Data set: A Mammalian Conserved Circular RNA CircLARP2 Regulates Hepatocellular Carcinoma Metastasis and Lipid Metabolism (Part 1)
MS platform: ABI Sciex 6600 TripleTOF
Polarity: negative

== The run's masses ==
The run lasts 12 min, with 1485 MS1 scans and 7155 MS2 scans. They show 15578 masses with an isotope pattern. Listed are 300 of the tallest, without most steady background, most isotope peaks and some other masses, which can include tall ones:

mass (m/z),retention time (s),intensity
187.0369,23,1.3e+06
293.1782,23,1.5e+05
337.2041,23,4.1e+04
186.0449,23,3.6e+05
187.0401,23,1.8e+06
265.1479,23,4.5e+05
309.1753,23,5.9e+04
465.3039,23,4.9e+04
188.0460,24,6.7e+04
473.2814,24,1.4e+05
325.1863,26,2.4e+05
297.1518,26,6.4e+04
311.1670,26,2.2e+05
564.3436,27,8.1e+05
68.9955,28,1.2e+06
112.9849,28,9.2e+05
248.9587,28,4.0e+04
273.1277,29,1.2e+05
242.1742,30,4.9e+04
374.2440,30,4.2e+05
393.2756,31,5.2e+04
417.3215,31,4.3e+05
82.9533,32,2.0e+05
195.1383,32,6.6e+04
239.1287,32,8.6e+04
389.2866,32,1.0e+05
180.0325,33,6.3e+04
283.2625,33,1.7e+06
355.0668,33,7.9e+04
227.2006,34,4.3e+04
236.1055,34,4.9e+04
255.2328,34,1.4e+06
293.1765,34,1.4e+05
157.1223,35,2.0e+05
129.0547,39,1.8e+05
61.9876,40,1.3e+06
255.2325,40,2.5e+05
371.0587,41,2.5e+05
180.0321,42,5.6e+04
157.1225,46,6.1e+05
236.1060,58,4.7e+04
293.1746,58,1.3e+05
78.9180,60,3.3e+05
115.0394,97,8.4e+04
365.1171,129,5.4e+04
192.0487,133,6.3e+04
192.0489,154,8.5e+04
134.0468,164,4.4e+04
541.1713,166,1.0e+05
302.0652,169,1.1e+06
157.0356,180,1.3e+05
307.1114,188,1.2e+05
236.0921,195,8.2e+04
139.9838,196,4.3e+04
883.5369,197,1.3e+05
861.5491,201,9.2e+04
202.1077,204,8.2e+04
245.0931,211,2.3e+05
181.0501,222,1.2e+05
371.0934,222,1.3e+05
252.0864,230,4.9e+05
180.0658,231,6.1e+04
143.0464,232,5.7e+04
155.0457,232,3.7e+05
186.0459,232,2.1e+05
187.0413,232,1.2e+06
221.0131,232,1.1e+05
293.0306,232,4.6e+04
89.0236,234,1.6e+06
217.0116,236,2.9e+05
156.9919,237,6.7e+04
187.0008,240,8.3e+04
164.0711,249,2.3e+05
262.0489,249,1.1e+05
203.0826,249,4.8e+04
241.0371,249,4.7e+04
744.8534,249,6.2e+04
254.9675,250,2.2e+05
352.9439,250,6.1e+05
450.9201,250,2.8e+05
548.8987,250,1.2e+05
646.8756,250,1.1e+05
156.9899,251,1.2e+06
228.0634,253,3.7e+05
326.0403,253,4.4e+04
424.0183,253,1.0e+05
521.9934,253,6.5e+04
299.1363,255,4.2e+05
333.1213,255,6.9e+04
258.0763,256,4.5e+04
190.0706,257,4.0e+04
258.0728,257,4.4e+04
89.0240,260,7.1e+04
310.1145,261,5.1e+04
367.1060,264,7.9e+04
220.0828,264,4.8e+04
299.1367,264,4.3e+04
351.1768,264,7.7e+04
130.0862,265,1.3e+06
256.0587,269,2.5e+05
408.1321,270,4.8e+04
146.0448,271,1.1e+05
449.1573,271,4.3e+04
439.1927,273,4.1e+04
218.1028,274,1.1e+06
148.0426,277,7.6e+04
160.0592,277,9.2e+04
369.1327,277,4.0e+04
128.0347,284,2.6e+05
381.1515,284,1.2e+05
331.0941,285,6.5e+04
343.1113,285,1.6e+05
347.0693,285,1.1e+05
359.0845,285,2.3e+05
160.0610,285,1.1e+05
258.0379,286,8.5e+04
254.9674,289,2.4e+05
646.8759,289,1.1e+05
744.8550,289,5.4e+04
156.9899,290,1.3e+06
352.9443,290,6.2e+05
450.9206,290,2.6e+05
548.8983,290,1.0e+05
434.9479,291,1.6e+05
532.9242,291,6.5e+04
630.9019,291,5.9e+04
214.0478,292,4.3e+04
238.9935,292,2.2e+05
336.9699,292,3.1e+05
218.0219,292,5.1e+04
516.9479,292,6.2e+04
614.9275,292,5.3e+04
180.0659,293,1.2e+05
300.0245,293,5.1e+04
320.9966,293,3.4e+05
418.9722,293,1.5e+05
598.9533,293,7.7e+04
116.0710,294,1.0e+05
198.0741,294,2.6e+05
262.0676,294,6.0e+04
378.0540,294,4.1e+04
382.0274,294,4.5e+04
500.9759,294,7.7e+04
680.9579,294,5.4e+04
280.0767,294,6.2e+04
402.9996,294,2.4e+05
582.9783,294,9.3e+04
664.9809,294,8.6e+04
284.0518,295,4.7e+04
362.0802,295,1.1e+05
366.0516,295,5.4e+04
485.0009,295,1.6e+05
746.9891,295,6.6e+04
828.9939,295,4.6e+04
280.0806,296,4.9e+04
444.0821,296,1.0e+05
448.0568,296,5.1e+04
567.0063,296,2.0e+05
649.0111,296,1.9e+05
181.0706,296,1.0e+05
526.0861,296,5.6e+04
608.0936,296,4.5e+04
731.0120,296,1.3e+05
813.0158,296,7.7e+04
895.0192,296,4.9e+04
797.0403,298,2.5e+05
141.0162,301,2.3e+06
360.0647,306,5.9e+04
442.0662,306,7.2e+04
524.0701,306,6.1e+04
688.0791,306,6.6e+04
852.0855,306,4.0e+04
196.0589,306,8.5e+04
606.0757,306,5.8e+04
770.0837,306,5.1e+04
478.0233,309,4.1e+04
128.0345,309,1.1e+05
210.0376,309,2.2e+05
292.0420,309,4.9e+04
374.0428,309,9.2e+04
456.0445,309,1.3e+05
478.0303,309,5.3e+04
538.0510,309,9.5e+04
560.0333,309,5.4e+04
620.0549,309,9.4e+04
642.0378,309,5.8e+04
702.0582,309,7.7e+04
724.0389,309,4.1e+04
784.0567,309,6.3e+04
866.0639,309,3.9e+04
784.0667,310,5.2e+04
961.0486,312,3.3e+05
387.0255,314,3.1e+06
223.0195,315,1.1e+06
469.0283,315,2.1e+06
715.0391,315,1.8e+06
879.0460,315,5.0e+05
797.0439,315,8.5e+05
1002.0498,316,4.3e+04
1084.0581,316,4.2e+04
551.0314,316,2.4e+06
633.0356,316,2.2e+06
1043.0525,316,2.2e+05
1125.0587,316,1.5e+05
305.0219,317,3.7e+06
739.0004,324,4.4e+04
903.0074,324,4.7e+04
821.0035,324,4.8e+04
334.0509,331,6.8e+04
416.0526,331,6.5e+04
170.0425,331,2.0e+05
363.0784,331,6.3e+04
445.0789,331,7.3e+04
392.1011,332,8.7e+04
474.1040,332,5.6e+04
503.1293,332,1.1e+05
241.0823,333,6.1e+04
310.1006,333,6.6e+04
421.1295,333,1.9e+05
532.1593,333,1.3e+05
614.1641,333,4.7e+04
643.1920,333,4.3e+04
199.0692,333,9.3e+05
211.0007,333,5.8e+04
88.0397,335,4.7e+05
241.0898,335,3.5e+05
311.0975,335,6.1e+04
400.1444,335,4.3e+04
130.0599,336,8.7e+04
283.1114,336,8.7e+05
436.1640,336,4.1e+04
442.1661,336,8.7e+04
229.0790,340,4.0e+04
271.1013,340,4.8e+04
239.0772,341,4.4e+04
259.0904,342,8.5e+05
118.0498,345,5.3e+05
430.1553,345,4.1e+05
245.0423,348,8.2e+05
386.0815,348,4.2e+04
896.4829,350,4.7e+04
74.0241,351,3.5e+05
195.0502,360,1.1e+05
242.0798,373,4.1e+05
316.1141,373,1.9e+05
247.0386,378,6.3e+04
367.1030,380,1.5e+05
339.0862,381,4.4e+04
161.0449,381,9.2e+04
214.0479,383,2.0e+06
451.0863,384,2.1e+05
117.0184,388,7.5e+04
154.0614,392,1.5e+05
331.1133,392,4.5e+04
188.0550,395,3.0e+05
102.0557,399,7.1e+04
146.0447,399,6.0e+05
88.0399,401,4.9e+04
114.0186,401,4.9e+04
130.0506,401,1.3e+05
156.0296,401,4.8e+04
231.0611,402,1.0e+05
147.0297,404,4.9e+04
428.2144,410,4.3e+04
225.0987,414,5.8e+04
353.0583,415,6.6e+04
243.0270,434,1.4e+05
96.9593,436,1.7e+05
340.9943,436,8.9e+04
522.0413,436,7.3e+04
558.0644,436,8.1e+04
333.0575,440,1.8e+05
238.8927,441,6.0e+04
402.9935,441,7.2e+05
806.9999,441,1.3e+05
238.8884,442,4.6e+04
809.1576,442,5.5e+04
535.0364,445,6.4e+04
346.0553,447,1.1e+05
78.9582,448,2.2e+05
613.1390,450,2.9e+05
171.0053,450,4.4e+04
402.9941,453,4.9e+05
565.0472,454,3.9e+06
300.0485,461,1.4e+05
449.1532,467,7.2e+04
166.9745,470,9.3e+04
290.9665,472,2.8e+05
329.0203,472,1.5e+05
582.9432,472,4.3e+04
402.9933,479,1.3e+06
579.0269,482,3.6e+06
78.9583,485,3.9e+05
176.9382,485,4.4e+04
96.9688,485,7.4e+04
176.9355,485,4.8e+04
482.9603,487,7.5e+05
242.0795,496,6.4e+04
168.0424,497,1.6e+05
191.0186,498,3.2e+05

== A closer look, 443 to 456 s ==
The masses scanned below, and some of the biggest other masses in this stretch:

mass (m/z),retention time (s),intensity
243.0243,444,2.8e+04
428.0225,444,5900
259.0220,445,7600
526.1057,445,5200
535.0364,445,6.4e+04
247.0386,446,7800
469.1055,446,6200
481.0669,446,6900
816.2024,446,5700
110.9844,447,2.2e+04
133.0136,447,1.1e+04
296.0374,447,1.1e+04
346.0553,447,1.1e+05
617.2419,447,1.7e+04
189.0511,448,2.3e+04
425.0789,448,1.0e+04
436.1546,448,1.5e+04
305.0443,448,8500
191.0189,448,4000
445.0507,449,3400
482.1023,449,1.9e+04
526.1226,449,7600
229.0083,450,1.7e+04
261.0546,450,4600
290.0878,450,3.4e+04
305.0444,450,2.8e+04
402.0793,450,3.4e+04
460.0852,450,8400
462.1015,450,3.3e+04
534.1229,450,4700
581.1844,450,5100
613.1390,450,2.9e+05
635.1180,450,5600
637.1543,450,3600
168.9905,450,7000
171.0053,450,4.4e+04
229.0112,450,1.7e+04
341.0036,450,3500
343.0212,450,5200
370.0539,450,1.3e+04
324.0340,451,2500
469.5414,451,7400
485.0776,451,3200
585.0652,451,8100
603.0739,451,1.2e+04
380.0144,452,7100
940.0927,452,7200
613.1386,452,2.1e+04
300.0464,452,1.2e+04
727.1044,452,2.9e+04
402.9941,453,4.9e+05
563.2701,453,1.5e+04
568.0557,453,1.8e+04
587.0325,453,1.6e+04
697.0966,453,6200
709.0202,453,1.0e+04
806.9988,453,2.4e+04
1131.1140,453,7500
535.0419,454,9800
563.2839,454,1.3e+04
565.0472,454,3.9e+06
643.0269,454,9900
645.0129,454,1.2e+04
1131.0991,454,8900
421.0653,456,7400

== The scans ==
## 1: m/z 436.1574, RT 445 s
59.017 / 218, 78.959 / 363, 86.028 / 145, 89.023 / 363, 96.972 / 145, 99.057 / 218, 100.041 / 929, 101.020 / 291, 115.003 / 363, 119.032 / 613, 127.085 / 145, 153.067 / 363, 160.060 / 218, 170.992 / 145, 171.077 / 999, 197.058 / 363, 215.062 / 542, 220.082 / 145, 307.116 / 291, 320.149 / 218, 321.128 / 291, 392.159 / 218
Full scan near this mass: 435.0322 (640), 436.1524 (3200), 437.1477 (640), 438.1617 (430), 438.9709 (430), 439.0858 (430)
Mass differences fit C5H7NO3 to 307.116. Small ions: 115.003 C4H3O4-, 100.041 C4H6NO2-, 99.057 C4H7N2O-, 89.023 C3H5O3-. Often a marker: 89.023 (lactate); isomers are possible. No formula scored well. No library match.

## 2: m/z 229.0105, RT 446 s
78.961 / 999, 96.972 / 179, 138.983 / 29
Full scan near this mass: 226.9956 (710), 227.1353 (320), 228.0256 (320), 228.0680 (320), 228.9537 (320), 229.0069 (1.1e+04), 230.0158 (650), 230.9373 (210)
Best ion formula, uncertain: C5H10O8P-. This ion alone may not settle the call. Much of the strong signal is not assigned to this ion.

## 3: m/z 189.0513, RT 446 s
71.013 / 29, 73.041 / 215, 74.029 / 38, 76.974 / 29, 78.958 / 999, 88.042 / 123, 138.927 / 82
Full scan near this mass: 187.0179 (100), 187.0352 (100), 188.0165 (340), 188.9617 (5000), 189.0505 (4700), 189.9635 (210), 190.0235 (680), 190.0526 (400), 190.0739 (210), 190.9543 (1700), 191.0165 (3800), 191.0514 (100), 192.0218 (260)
The ion is C6H9N2O5-. Much of the strong signal is not assigned to this ion. The spectrum may be mixed.

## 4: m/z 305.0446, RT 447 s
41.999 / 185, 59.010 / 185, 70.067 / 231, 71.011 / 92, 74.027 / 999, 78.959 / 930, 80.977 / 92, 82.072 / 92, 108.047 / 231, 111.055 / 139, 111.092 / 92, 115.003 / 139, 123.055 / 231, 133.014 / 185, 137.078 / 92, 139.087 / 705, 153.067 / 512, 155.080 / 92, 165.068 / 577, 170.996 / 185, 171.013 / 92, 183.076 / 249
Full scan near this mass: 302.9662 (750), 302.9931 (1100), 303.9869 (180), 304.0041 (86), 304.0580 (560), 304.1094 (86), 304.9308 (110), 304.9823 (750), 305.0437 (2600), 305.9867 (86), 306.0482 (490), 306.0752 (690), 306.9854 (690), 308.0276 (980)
Best ion formula, uncertain: C10H13N2O7S-.
Peak assignments:
  41.999 = CNO-
  111.092 = C6H11N2-
  115.003 = C4H3O4-
  133.014 = C4H5O5-
  139.087 = C7H11N2O-
  153.067 = C7H9N2O2-
  165.068 = C8H9N2O2-
  170.996 = C3H7O6S-
  171.013 = C7H7O3S-
  183.076 = C8H11N2O3-

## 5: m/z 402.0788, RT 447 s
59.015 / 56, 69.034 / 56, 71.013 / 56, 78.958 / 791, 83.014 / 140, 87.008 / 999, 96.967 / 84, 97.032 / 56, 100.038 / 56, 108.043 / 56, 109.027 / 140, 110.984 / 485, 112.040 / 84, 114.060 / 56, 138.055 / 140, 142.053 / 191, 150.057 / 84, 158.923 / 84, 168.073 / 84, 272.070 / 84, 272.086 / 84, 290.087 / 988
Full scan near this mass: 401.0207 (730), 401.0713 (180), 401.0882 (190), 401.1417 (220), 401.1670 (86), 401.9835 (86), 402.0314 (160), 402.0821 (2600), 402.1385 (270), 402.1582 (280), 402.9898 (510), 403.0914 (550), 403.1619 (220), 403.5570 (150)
Best ion formula, uncertain: C12H21NO12P-. This ion alone may not settle the call.
Peak assignments:
  59.015 = C2H3O2-
  69.034 = C4H5O-
  83.014 = C4H3O2-
  87.008 = C3H3O3-
  112.040 = C5H6NO2-
  138.055 = C7H8NO2-
  272.070 = C11H15NO5P-
  290.087 = C11H16NO8-

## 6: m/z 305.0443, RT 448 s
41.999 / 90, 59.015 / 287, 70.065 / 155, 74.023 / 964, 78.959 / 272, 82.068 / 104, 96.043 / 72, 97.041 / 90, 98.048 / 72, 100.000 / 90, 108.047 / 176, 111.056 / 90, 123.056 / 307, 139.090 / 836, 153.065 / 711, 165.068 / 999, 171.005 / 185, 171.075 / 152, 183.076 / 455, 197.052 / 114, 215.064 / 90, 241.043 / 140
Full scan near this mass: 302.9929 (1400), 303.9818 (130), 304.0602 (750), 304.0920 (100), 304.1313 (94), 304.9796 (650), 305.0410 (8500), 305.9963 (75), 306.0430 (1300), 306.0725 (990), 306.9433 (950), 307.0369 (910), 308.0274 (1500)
Best ion formula, uncertain: C10H13N2O7S-.

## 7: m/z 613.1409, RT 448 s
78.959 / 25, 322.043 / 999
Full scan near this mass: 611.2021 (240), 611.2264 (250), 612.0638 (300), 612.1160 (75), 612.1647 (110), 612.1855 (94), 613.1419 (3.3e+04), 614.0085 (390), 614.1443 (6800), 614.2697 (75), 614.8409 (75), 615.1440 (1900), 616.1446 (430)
Likely CMP-N-acetyl-beta-neuraminate, CC(=O)NC1C(O)CC(OP(=O)(O)OCC2OC(n3ccc(N)nc3=O)C(O)C2O)(C(=O)O)OC1C(O)C(O)CO (C20H31N4O16P, [M-H]-). Likely class: Pyrimidine nucleotides.
Chance of each structure for C20H31N4O16P [M-H]-:
  CMP-N-acetyl-beta-neuraminate, CC(=O)NC1C(O)CC(OP(=O)(O)OCC2OC(n3ccc(N)nc3=O)C(O)C2O)(C(=O)O)OC1C(O)C(O)CO, p=75%
  none of these, p=25%

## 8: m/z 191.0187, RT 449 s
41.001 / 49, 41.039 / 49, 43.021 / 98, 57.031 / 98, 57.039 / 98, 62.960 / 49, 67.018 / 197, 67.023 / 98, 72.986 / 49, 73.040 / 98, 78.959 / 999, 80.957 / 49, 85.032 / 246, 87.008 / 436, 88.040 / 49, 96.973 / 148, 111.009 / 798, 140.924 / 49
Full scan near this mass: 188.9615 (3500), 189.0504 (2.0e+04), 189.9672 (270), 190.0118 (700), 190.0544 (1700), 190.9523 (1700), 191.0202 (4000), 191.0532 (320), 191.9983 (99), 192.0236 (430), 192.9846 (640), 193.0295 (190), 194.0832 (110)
Likely Citric acid, O=C(O)CC(O)(CC(=O)O)C(=O)O (C6H8O7, [M-H]-). Likely class: Carboxylic acids and derivatives.
Peak assignments:
  41.039 = C3H5-
  67.018 = C4H3O-
  87.008 = C3H3O3-
  111.009 = C5H3O3- loss of CH4O4
Chance of each structure for C6H8O7 [M-H]-:
  Citric acid, O=C(O)CC(O)(CC(=O)O)C(=O)O, p=80%
  Isocitric acid, O=C(O)CC(C(=O)O)C(O)C(=O)O, p=3%
  none of these, p=17%

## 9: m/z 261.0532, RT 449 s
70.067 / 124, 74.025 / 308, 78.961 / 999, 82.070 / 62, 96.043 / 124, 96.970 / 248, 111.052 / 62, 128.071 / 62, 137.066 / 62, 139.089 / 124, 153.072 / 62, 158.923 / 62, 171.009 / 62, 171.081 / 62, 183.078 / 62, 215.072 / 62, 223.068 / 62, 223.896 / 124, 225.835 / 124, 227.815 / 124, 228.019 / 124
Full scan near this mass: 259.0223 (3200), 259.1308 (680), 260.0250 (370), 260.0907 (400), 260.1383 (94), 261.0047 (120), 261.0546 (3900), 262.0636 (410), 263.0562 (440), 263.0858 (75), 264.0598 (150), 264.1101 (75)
Likely inorganic or metal-containing ion. This scan alone may not settle the call.

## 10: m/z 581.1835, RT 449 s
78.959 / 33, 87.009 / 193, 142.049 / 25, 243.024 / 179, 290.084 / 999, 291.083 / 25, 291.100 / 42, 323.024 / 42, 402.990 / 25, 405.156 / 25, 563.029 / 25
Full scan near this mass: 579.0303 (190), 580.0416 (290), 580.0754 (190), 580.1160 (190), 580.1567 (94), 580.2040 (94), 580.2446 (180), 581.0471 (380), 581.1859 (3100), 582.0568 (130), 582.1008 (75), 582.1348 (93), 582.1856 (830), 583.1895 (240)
Best ion formula, uncertain: C22H33N2O16-.
Peak assignments:
  87.009 = C3H3O3-
  291.100 = C14H15N2O5-
  323.024 = C10H11O12-

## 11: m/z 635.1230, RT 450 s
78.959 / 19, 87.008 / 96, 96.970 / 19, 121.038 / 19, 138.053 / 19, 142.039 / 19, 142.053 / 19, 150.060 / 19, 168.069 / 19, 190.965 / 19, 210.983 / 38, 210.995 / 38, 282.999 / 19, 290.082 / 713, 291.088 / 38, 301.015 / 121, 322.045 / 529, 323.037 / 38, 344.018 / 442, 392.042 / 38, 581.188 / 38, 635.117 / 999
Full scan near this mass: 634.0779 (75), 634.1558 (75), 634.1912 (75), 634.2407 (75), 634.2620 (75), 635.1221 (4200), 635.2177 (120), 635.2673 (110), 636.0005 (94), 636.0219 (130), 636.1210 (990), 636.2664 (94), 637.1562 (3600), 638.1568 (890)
Comes out with scan 7, and the two masses fit one molecule, C20H31N4O16P, as [M-H]- there and [M+Na-2H]- here. Tentatively CMP-N-acetyl-beta-neuraminate, CC(=O)NC1C(O)CC(OP(=O)(O)OCC2OC(n3ccc(N)nc3=O)C(O)C2O)(C(=O)O)OC1C(O)C(O)CO (C20H31N4O16P, [M+Na-2H]-). Likely class: Pyrimidine nucleotides. This ion alone may not settle the call.
Peak assignments:
  87.008 = C3H3O3-
  635.117 = C20H29N4NaO16P- (precursor)

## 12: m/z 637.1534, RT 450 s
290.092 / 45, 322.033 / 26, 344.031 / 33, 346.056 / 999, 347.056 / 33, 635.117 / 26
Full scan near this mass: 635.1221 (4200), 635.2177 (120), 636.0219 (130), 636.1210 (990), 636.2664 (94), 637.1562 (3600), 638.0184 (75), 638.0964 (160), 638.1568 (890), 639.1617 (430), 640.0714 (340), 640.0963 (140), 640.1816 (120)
C21H30N6O15P-; most likely C21H31N6O15P as [M-H]-. No structure assigned. Likely class: Purine nucleotides.
Chance of each structure for C21H31N6O15P [M-H]-:
  CC(=O)NC1C(O)CC(OP(=O)(O)OCC2OC(n3cnc4c(N)ncnc43)C(O)C2O)(C(=O)O)OC1C(O)C(O)CO (in silico), p=17%
  none of these, p=83%

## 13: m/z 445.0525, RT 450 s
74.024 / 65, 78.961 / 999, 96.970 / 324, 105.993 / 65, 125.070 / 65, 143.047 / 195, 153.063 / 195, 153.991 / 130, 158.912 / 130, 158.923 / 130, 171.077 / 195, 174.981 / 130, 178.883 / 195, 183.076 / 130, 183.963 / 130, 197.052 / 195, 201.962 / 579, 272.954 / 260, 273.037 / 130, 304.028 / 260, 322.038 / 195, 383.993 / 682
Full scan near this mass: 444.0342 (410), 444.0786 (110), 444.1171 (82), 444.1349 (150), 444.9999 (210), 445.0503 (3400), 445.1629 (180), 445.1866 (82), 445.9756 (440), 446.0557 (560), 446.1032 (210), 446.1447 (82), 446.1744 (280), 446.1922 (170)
The ion is C11H19N4O11P2-.

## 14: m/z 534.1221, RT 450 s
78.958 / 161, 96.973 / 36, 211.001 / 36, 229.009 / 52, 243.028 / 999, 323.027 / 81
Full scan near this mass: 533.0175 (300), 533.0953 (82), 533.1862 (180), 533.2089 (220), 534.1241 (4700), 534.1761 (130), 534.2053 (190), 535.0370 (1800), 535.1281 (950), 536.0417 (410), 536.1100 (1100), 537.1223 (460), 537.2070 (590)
Tentatively COC1OC(COP(=O)(O)OC2(C(=O)O)CC(O)C(NC(C)=O)C(C(O)C(O)CO)O2)C(O)C1O or a related isomer (C17H30NO16P, [M-H]-).
Peak assignments:
  323.027 = C10H11O12-
Chance of each structure for C17H30NO16P [M-H]-:
  COC1OC(COP(=O)(O)OC2(C(=O)O)CC(O)C(NC(C)=O)C(C(O)C(O)CO)O2)C(O)C1O, p=41%
  none of these, p=59%

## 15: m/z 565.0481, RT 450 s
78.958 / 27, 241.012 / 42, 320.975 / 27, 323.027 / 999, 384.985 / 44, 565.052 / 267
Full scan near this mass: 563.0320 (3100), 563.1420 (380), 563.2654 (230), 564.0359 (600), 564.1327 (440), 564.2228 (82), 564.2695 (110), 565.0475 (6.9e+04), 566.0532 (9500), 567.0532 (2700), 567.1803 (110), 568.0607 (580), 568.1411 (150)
Neutral formula C15H24N2O17P2 ([M-H]-); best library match Uridine diphosphate glucose, SMILES OC1C(COP(=O)(O)OP(=O)(O)OC2OC(CO)C(O)C(O)C2O)OC(n2ccc(=O)[nH]c2=O)C1O. No standard was run, so an isomer is possible.
Peak assignments:
  384.985 = C9H11N2O11P2-
  565.052 = C15H23N2O17P2- (precursor)

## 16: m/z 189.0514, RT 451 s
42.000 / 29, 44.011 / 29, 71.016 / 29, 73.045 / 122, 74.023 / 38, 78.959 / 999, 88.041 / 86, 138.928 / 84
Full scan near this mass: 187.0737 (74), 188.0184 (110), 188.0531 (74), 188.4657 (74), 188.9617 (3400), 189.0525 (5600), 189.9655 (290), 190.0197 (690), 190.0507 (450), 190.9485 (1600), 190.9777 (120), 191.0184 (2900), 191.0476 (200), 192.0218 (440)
The ion is C6H9N2O5-. Much of the strong signal is not assigned to this ion.

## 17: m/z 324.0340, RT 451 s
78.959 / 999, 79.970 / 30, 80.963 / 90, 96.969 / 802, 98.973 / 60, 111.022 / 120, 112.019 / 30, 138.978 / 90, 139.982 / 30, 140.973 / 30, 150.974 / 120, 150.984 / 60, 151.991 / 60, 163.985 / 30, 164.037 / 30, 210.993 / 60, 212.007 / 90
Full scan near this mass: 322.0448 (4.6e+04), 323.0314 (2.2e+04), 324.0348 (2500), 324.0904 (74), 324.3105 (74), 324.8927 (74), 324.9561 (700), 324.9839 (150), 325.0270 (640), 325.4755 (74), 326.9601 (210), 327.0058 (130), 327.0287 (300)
Likely inorganic or metal-containing ion.

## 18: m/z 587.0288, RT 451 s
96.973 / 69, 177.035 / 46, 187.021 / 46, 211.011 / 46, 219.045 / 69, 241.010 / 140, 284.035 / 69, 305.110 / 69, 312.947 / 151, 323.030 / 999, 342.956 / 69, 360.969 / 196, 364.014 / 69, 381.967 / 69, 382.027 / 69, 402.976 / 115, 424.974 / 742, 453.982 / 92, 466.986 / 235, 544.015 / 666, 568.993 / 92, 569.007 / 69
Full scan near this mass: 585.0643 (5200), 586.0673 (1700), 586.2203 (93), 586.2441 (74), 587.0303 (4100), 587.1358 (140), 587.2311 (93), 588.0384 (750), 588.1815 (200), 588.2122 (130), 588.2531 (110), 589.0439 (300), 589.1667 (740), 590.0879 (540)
Elutes with scan 15, and the two masses fit one molecule, C15H24N2O17P2, as [M-H]- there and [M+Na-2H]- here. Likely Uridine diphosphate glucose, O=c1nc(O)ccn1C1OC(COP(=O)(O)OP(=O)(O)OC2OC(CO)C(O)C(O)C2O)C(O)C1O or a close isomer (C15H24N2O17P2, [M+Na-2H]-). Likely class: Pyrimidine nucleotides. This ion alone may not settle the call.

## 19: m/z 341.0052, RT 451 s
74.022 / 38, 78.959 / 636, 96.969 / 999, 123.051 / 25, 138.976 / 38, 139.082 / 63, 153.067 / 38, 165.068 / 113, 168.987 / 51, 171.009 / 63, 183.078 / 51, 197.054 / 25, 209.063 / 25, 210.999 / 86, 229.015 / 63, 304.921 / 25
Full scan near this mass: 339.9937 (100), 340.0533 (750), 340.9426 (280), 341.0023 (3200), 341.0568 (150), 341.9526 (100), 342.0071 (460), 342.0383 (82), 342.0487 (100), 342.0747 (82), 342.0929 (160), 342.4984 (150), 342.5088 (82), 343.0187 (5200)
Candidate ion formulas, none certain: C7H11N4O8P2-, score 0.19. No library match.

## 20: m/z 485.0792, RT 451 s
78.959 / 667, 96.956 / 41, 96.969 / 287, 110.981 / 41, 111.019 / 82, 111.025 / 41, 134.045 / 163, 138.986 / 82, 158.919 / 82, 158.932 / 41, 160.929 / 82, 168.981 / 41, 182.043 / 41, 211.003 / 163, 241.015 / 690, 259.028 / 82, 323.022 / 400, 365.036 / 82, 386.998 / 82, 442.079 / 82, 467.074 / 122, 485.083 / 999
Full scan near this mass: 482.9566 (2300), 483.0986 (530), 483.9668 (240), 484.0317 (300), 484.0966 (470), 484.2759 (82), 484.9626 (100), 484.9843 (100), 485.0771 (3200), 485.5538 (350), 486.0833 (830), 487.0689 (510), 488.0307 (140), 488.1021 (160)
C15H22N2O14P-; most likely C15H23N2O14P as [M-H]-. No structure assigned.
Peak assignments:
  78.959 = O3P-
  96.969 = H2O4P-
  111.019 = C4H3N2O2-
  134.045 = C4H8NO4-
  386.998 = C10H12O14P- loss of C5H10N2
  485.083 = C15H22N2O14P- (precursor)
Chance of each structure for C15H23N2O14P [M-H]-:
  O=c1ccn(C2OC(COP(=O)(O)OC3OC(CO)C(O)C(O)C3O)C(O)C2O)c(=O)[nH]1, p=18%
  O=CC(OP(=O)(O)OCC1OC(n2ccc(=O)[nH]c2=O)C(O)C1O)C(O)C(O)C(O)CO, p=9%
  O=c1ccn(C2OC(COP(=O)(O)OCC3OC(O)C(O)C(O)C3O)C(O)C2O)c(=O)[nH]1, p=6%
  O=CC(O)C(O)C(O)C(CO)OP(=O)(O)OCC1OC(n2ccc(=O)[nH]c2=O)C(O)C1O, p=6%
  O=c1ccn(C2OC(COP(=O)(O)OC3C(O)C(O)C(O)C(O)C3O)C(O)C2O)c(=O)[nH]1, p=5%
  none of these, p=56%

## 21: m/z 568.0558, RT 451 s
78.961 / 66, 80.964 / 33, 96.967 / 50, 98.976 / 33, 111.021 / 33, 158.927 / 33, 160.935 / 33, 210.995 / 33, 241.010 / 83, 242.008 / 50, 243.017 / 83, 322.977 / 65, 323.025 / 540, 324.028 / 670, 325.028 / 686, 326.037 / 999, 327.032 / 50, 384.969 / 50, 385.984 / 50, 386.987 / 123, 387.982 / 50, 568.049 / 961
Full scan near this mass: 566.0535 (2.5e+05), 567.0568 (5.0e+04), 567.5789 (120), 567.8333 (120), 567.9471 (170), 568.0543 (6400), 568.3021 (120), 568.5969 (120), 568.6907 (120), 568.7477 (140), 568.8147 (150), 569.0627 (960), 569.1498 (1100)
Candidate ion formulas, none certain: C15H23NO20P-, score 0.39. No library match.

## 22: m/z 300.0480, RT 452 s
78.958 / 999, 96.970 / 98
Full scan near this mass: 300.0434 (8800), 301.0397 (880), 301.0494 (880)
Best ion formula, uncertain: C8H15NO9P-. This scan alone may not settle the call.

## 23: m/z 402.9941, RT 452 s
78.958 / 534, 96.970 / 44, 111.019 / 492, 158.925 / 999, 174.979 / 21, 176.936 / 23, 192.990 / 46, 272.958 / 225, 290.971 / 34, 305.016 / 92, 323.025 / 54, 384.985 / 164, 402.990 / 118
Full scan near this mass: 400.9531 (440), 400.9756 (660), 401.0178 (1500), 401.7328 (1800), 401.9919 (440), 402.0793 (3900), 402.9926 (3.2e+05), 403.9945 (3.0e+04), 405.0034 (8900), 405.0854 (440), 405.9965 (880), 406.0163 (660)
The ion is C9H13N2O12P2-.

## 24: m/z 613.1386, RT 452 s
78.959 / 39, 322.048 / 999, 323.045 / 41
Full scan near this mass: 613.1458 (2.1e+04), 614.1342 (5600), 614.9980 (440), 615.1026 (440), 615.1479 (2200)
Likely CMP-N-acetyl-beta-neuraminate, CC(=O)NC1C(O)CC(OP(=O)(O)OCC2OC(n3ccc(N)nc3=O)C(O)C2O)(C(=O)O)OC1C(O)C(O)CO (C20H31N4O16P, [M-H]-). Likely class: Pyrimidine nucleotides.
Chance of each structure for C20H31N4O16P [M-H]-:
  CMP-N-acetyl-beta-neuraminate, CC(=O)NC1C(O)CC(OP(=O)(O)OCC2OC(n3ccc(N)nc3=O)C(O)C2O)(C(=O)O)OC1C(O)C(O)CO, p=75%
  none of these, p=25%

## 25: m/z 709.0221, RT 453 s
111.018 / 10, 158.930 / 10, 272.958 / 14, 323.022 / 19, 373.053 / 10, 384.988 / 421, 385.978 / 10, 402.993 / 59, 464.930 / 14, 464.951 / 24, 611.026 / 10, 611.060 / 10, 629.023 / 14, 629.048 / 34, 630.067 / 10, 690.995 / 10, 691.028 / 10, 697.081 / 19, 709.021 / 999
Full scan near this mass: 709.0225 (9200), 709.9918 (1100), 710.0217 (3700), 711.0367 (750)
C18H24N4O20P3-; most likely C18H25N4O20P3 as [M-H]-. No structure assigned. Likely class: Pyrimidine nucleotides. This scan alone may not settle the call.
Chance of each structure for C18H25N4O20P3 [M-H]-:
  O=c1ccn(C2OC(COP(=O)(O)OP(=O)(O)OP(=O)(O)OCC3OC(n4ccc(=O)[nH]c4=O)C(O)C3O)C(O)C2O)c(=O)[nH]1, p=20%
  O=c1ccn(C2OC(COP(=O)(O)OC3C(COP(=O)(O)O)OC(n4ccc(=O)[nH]c4=O)C3O)C(OP(=O)(O)O)C2O)c(=O)[nH]1, p=11%
  O=c1ccn(C2OC(COP(=O)(OCC3OC(n4ccc(=O)[nH]c4=O)C(O)C3O)OP(=O)(O)OP(=O)(O)O)C(O)C2O)c(=O)[nH]1, p=7%
  O=c1ccn(C2OC(COP(=O)(O)OC3C(CO)OC(n4ccc(=O)[nH]c4=O)C3OP(=O)(O)OP(=O)(O)O)C(O)C2O)c(=O)[nH]1, p=4%
  O=c1ccn(C2OC(COP(=O)(O)OP(=O)(O)OC3C(COP(=O)(O)O)OC(n4ccc(=O)[nH]c4=O)C3O)C(O)C2O)c(=O)[nH]1 (in silico), p=3%
  none of these, p=55%

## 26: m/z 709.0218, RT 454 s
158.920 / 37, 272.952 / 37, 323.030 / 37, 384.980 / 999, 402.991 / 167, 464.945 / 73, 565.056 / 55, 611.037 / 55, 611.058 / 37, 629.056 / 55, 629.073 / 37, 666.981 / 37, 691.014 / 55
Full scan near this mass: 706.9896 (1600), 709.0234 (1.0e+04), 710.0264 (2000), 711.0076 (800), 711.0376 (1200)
C18H24N4O20P3-; most likely C18H25N4O20P3 as [M-H]-. No structure assigned.
Peak assignments:
  629.056 = C18H23N4O17P2- loss of HPO3
Chance of each structure for C18H25N4O20P3 [M-H]-:
  O=c1ccn(C2OC(COP(=O)(O)OP(=O)(O)OP(=O)(O)OCC3OC(n4ccc(=O)[nH]c4=O)C(O)C3O)C(O)C2O)c(=O)[nH]1, p=28%
  O=c1ccn(C2OC(COP(=O)(O)OC3C(COP(=O)(O)O)OC(n4ccc(=O)[nH]c4=O)C3O)C(OP(=O)(O)O)C2O)c(=O)[nH]1, p=15%
  O=c1ccn(C2OC(COP(=O)(OCC3OC(n4ccc(=O)[nH]c4=O)C(O)C3O)OP(=O)(O)OP(=O)(O)O)C(O)C2O)c(=O)[nH]1, p=10%
  O=c1ccn(C2OC(COP(=O)(O)OC3C(CO)OC(n4ccc(=O)[nH]c4=O)C3OP(=O)(O)OP(=O)(O)O)C(O)C2O)c(=O)[nH]1, p=6%
  O=c1ccn(C2OC(COP(=O)(O)OP(=O)(O)OC3C(COP(=O)(O)O)OC(n4ccc(=O)[nH]c4=O)C3O)C(O)C2O)c(=O)[nH]1 (in silico), p=4%
  none of these, p=37%

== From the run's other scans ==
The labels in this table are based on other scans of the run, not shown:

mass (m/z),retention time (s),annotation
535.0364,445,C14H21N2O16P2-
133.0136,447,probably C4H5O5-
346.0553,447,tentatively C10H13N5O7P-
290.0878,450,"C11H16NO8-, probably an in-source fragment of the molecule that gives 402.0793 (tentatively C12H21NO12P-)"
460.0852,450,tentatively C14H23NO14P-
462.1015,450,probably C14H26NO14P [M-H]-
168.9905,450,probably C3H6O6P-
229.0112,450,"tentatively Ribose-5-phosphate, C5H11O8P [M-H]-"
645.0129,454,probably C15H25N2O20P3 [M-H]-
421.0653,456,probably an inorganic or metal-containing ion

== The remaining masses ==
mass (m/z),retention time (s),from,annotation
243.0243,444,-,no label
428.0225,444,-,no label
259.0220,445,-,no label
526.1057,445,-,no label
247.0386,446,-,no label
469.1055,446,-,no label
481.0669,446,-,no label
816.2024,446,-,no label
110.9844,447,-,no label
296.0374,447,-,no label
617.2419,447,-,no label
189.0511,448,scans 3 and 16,probably C6H9N2O5- (the spectrum may be mixed)
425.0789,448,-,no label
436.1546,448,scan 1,no label
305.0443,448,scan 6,tentatively C10H13N2O7S-
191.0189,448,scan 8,"likely Citric acid, C6H8O7 [M-H]-"
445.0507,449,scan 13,probably C11H19N4O11P2-
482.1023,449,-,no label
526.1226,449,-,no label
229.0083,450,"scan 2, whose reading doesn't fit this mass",no label
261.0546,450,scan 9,probably an inorganic or metal-containing ion
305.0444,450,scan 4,tentatively C10H13N2O7S-
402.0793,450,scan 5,tentatively C12H21NO12P-
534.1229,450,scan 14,"tentatively COC1OC(COP(=O)(O)OC2(C(=O)O)CC(O)C(NC(C)=O)C(C(O)C(O)CO)O2)C(O)C1O or an isomer, C17H30NO16P [M-H]-"
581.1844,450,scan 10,tentatively C22H33N2O16-
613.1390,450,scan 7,"likely CMP-N-acetyl-beta-neuraminate, C20H31N4O16P [M-H]-"
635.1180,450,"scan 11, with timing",probably [M+Na-2H]- of the molecule that gives 613.1390 (likely CMP-N-acetyl-beta-neuraminate)
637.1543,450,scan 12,probably C21H31N6O15P [M-H]-
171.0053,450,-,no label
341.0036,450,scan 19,no label
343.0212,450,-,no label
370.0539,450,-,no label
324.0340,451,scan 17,probably an inorganic or metal-containing ion
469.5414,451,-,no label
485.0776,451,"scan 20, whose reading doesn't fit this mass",no label
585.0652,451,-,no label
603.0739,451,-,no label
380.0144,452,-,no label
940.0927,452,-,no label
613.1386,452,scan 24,"likely CMP-N-acetyl-beta-neuraminate, C20H31N4O16P [M-H]-"
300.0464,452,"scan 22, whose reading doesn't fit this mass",no label
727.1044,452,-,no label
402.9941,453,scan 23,probably C9H13N2O12P2-
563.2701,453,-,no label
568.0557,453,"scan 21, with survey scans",probably an isotope peak of 565.0472
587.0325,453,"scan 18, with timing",probably [M+Na-2H]- of the molecule that gives 565.0472 (putatively Uridine diphosphate glucose or an isomer)
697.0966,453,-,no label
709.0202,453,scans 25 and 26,probably C18H25N4O20P3 [M-H]-
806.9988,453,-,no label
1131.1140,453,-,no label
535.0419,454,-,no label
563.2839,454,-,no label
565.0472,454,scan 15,"putatively Uridine diphosphate glucose or an isomer, C15H24N2O17P2 [M-H]-"
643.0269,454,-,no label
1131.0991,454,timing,probably [2M-H]- of the molecule that gives 565.0472 (putatively Uridine diphosphate glucose or an isomer)

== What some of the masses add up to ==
- At 450 s, 2 masses probably come from one molecule, likely CMP-N-acetyl-beta-neuraminate (C20H31N4O16P): 613.1390 [M-H]- and 635.1180 [M+Na-2H]-.
- At 454 s, 3 masses probably come from one molecule, putatively Uridine diphosphate glucose or an isomer (C15H24N2O17P2): 565.0472 [M-H]-, 587.0325 [M+Na-2H]- and 1131.0991 [2M-H]-.